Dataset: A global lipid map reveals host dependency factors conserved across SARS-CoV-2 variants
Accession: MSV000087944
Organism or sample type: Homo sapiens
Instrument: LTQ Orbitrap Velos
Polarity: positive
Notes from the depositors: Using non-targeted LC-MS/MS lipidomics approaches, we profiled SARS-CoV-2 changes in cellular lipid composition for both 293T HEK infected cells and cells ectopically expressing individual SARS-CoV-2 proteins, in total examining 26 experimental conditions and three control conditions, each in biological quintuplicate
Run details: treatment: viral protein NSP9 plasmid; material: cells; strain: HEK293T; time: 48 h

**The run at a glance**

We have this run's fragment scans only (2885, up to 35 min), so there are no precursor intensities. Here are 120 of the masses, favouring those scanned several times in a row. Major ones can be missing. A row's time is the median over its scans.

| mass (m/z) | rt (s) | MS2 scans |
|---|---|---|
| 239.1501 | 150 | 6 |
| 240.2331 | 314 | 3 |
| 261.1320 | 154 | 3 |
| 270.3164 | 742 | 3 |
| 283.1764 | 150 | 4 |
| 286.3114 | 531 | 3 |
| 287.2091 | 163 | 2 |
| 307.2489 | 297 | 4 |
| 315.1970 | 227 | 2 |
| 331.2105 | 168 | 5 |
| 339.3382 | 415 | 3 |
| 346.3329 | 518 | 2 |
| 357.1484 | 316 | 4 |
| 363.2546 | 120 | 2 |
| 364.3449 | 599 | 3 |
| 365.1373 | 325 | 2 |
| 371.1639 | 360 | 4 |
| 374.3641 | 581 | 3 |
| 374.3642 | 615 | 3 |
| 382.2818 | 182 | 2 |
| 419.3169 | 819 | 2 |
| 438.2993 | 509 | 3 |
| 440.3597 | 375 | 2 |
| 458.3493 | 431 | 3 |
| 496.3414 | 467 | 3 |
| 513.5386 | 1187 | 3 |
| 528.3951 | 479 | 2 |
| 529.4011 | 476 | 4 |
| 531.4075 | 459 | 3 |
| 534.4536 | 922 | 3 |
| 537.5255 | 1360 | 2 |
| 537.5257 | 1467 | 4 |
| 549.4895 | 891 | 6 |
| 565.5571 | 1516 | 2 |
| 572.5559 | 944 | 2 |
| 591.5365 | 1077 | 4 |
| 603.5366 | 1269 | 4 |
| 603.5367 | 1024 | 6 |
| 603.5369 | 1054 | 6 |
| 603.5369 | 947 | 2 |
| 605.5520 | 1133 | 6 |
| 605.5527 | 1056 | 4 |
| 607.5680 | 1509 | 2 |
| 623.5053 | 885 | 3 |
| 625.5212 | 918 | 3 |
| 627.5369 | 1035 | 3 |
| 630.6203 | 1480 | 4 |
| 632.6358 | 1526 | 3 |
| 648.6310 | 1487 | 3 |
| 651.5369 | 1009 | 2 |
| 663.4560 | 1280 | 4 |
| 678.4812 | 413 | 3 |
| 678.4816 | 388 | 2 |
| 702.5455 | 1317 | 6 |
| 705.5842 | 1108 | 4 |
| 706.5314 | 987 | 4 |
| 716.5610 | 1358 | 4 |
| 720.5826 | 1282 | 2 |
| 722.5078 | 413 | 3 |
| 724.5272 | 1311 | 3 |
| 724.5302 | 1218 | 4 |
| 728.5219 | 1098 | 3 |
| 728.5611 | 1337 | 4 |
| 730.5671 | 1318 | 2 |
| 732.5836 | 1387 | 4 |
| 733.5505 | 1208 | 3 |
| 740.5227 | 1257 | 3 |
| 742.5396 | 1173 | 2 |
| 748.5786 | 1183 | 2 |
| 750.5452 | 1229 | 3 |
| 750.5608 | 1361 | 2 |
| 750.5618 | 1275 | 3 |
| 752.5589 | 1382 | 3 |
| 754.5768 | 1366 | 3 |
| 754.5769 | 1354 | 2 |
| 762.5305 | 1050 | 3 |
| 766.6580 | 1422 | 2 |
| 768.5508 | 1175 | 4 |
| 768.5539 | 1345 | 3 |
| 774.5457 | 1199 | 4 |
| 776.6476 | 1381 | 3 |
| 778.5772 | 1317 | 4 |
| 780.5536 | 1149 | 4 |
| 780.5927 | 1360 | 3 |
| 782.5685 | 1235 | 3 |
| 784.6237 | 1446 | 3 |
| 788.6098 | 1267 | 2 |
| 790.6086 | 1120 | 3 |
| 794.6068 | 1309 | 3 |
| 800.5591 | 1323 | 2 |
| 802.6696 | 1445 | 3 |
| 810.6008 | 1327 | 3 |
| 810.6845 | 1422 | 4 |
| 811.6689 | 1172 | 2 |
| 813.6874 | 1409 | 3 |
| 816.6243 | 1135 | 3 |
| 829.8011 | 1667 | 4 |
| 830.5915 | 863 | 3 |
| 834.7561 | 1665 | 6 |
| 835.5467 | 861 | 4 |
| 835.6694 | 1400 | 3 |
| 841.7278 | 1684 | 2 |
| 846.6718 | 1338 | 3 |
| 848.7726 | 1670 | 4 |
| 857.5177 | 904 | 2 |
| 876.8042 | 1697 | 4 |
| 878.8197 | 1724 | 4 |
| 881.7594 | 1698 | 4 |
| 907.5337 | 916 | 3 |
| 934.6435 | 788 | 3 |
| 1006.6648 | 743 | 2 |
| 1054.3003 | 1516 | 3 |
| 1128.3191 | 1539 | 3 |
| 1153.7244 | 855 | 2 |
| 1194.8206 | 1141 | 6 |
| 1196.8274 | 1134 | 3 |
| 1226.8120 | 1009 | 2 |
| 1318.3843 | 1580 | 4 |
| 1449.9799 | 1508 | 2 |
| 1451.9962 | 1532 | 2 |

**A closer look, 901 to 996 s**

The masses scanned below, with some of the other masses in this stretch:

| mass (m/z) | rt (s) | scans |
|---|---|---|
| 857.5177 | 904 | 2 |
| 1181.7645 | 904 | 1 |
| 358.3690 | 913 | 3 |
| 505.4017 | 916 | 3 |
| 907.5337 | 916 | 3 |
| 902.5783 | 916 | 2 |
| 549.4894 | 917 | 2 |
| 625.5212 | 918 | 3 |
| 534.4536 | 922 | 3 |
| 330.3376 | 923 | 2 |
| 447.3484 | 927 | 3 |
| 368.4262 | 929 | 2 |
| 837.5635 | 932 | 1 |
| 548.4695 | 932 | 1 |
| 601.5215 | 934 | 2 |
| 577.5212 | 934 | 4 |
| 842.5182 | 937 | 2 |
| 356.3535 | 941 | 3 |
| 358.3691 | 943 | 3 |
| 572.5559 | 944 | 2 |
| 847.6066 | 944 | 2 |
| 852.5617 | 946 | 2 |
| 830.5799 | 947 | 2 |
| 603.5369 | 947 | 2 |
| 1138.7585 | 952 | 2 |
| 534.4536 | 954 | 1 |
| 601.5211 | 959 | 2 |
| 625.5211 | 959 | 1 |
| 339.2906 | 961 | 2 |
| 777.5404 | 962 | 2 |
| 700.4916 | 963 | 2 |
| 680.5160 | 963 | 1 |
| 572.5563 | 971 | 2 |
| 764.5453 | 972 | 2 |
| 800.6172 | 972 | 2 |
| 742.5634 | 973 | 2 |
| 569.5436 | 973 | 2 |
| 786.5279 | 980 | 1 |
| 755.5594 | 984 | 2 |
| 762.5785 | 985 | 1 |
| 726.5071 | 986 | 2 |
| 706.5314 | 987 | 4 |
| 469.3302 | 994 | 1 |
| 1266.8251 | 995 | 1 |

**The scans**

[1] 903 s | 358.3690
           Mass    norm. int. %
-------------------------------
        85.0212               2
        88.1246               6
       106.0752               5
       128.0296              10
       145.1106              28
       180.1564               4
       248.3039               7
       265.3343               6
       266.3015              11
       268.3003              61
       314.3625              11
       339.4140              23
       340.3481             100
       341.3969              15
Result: The ion is C22H48NO2+.

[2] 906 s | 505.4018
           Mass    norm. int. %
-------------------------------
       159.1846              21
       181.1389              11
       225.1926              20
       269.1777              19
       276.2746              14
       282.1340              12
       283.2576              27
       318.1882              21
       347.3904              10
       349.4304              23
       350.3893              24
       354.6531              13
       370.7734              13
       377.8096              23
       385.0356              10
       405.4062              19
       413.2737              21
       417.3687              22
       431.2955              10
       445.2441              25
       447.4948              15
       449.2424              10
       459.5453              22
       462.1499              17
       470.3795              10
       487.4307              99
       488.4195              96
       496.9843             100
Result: Tentative composition C30H53N2O4+. A better scan would help confirm this. Some main peaks are unassigned, so the spectrum may be mixed.

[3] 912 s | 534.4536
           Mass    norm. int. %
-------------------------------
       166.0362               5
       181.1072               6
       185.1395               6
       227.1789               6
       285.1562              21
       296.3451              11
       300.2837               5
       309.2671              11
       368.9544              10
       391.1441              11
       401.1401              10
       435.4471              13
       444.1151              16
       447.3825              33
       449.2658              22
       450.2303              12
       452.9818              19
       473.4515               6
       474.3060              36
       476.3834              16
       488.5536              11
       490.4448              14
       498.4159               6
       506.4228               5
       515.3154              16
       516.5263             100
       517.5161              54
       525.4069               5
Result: Tentative composition C33H60NO4+. A better scan would help confirm this. Some main peaks are unassigned, so the spectrum may be mixed.

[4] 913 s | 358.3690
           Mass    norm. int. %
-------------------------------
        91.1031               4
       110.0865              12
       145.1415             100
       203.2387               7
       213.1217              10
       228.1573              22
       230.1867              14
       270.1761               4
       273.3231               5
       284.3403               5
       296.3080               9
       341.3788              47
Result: Tentative composition C22H48NO2+.

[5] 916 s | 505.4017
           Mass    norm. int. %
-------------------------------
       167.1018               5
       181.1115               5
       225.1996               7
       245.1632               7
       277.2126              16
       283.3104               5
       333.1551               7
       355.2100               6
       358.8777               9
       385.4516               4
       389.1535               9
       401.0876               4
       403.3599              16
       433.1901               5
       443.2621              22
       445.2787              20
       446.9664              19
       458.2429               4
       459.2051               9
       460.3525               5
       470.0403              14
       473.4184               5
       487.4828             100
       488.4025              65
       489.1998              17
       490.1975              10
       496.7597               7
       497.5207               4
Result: Tentative composition C30H53N2O4+. A better scan would help confirm this. Some main peaks are unassigned, so the spectrum may be mixed.

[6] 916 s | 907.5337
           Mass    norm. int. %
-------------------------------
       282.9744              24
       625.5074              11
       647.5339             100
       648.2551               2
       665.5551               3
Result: Likely formula C47H81O13P ([M+Na]+, ion C47H81NaO13P+). Likely class: Glycerophospholipids. A better scan would help confirm this.
Assigned peaks:
  m/z 625.5074 C37H69O7+

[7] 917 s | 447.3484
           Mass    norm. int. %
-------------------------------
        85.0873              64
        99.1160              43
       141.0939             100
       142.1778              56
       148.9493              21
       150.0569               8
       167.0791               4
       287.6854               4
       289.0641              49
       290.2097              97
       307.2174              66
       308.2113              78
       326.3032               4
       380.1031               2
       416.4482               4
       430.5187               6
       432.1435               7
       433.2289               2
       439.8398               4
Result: Tentative composition C28H47O4+. A better scan would help confirm this. Some main peaks are unassigned, so the spectrum may be mixed.

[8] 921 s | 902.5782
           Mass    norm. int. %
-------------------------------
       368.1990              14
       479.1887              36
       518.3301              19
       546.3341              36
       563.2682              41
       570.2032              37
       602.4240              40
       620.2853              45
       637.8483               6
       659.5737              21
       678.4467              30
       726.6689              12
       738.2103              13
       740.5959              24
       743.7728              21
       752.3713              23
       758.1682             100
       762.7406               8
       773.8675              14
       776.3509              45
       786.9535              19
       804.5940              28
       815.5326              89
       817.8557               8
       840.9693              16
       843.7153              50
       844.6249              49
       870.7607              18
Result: Appears at about the same time as scan 6, and the two masses fit one molecule, C47H81O13P, as [M+Na]+ there and [M+NH4]+ here. The ion is then C47H85NO13P+.

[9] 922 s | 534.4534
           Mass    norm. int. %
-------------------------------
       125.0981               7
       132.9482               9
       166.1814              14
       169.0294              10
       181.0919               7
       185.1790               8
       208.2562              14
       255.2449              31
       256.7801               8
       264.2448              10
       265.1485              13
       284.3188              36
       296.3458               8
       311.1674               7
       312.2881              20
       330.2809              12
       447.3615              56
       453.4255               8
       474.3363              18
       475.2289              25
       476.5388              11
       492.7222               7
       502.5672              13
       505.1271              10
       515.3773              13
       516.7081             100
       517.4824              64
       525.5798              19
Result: Tentative composition C33H60NO4+. A better scan would help confirm this. Some main peaks are unassigned, so the spectrum may be mixed.

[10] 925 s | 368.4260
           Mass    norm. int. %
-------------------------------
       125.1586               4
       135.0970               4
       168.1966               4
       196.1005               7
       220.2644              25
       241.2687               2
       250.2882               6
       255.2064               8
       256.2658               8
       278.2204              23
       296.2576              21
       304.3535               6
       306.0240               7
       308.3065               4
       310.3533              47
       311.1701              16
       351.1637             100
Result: Tentative composition C25H54N+. A better scan would help confirm this. Some main peaks are unassigned, so the spectrum may be mixed.

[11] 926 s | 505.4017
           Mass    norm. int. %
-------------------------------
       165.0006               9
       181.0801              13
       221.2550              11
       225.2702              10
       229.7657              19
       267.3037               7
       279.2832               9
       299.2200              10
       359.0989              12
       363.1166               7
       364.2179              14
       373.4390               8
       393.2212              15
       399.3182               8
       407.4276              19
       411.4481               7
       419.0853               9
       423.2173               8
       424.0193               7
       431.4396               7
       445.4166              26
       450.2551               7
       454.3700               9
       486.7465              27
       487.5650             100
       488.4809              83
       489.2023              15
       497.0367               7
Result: Tentative composition C30H53N2O4+. A better scan would help confirm this. Some main peaks are unassigned, so the spectrum may be mixed.

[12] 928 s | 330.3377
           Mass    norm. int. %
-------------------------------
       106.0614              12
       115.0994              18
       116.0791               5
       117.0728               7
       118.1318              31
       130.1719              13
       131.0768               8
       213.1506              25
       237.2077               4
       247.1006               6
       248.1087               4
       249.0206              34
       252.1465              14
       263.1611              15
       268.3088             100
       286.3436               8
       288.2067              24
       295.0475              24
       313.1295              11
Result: The ion is C20H44NO2+. A better scan would help confirm this. Some main peaks are unassigned, so the spectrum may be mixed.

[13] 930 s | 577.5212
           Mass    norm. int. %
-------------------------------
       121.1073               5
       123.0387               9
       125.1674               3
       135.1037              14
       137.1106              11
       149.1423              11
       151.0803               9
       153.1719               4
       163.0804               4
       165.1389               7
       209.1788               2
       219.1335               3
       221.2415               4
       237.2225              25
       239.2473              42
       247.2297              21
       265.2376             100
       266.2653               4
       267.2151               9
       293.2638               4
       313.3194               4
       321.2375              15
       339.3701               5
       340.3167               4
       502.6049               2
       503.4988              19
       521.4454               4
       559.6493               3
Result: The ion is C37H69O4+. A better scan would help confirm this. Some main peaks are unassigned, so the spectrum may be mixed.

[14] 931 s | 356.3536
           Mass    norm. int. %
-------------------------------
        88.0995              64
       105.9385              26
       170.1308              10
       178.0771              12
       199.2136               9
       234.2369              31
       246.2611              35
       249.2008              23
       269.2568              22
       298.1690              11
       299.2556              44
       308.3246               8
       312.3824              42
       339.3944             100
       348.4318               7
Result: The ion is C22H46NO2+. A better scan would help confirm this. Some main peaks are unassigned, so the spectrum may be mixed.

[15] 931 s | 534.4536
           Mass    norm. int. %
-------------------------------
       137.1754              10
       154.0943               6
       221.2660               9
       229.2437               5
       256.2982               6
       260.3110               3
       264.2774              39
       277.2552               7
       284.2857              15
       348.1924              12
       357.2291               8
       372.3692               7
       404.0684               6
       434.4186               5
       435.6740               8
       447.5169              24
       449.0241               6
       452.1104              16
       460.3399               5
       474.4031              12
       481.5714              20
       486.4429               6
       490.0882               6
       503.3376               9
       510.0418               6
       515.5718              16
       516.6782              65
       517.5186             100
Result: Tentative composition C33H60NO4+. A better scan would help confirm this. Some main peaks are unassigned, so the spectrum may be mixed.

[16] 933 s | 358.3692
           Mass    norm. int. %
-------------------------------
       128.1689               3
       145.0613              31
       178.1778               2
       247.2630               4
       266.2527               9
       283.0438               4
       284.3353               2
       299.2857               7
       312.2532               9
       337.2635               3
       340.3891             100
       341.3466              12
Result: Tentative composition C22H48NO2+.

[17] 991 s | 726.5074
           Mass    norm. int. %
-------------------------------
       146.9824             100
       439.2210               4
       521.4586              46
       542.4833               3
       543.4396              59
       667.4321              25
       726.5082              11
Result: Likely formula C38H74NO8P ([M+Na]+, ion C38H74NNaO8P+). Likely class: Glycerophospholipids.
Assigned peaks:
  m/z 726.5082 C38H74NNaO8P+ (precursor)
  m/z 667.4321 C35H65NaO8P+ loss of C3H9N
  m/z 543.4396 C33H60NaO4+
  m/z 521.4586 C33H61O4+
  m/z 146.9824 C2H5NaO4P+

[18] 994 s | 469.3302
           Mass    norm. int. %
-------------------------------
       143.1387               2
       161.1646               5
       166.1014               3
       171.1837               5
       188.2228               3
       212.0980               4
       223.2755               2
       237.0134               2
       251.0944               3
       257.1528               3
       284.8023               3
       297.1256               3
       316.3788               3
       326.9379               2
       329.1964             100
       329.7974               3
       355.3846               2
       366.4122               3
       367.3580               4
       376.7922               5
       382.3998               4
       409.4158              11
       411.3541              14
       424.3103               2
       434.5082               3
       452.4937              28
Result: Tentative composition C28H46NaO4+. A better scan would help confirm this. Some main peaks are unassigned, so the spectrum may be mixed.

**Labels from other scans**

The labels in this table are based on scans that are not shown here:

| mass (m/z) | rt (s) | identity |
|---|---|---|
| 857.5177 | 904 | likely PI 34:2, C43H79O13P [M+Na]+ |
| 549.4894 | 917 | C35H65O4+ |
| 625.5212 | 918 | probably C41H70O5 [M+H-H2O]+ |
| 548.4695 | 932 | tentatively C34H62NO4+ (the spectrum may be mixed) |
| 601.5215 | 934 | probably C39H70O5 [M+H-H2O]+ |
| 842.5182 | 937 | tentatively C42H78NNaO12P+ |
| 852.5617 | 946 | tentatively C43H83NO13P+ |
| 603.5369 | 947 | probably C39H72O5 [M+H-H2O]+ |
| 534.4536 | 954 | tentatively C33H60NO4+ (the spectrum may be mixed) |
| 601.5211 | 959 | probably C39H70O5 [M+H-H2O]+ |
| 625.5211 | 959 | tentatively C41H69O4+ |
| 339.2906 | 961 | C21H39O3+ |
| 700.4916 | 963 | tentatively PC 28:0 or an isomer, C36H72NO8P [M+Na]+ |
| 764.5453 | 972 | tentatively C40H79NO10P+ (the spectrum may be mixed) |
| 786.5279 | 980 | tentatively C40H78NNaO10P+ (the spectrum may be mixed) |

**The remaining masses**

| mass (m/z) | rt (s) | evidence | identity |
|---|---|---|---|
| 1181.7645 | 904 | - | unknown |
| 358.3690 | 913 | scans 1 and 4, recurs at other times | probably C22H48NO2+ (perhaps background, or a peak's tail) |
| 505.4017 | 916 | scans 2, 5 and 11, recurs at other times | tentatively C30H53N2O4+ (the spectrum may be mixed) (perhaps background, or a peak's tail) |
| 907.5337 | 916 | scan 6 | probably C47H81O13P [M+Na]+ |
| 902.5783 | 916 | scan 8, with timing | probably [M+NH4]+ of the molecule that gives 907.5337 (C47H81O13P) |
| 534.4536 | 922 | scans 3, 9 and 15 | tentatively C33H60NO4+ (the spectrum may be mixed) |
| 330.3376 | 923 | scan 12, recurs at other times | probably C20H44NO2+ (the spectrum may be mixed) (perhaps background, or a peak's tail) |
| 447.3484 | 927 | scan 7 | tentatively C28H47O4+ (the spectrum may be mixed) |
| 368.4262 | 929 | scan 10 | tentatively C25H54N+ (the spectrum may be mixed) |
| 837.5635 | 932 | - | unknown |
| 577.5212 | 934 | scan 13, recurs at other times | probably C37H69O4+ (the spectrum may be mixed) (perhaps background, or a peak's tail) |
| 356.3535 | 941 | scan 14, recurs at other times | probably C22H46NO2+ (the spectrum may be mixed) (perhaps background, or a peak's tail) |
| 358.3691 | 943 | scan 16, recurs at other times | tentatively C22H48NO2+ (perhaps background, or a peak's tail) |
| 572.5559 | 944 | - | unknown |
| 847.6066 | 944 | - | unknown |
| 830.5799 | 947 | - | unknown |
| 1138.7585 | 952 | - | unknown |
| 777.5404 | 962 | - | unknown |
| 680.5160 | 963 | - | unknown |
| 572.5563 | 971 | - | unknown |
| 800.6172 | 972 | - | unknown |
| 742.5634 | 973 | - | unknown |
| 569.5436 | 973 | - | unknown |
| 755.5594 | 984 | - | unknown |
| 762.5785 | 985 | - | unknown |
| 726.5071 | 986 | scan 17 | probably C38H74NO8P [M+Na]+ |
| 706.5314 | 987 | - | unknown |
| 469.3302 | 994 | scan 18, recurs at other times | tentatively C28H46NaO4+ (the spectrum may be mixed) (perhaps background, or a peak's tail) |
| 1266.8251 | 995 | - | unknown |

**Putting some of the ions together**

- At 916 s, 2 masses probably come from one molecule, C47H81O13P: 907.5337 [M+Na]+ and 902.5783 [M+NH4]+.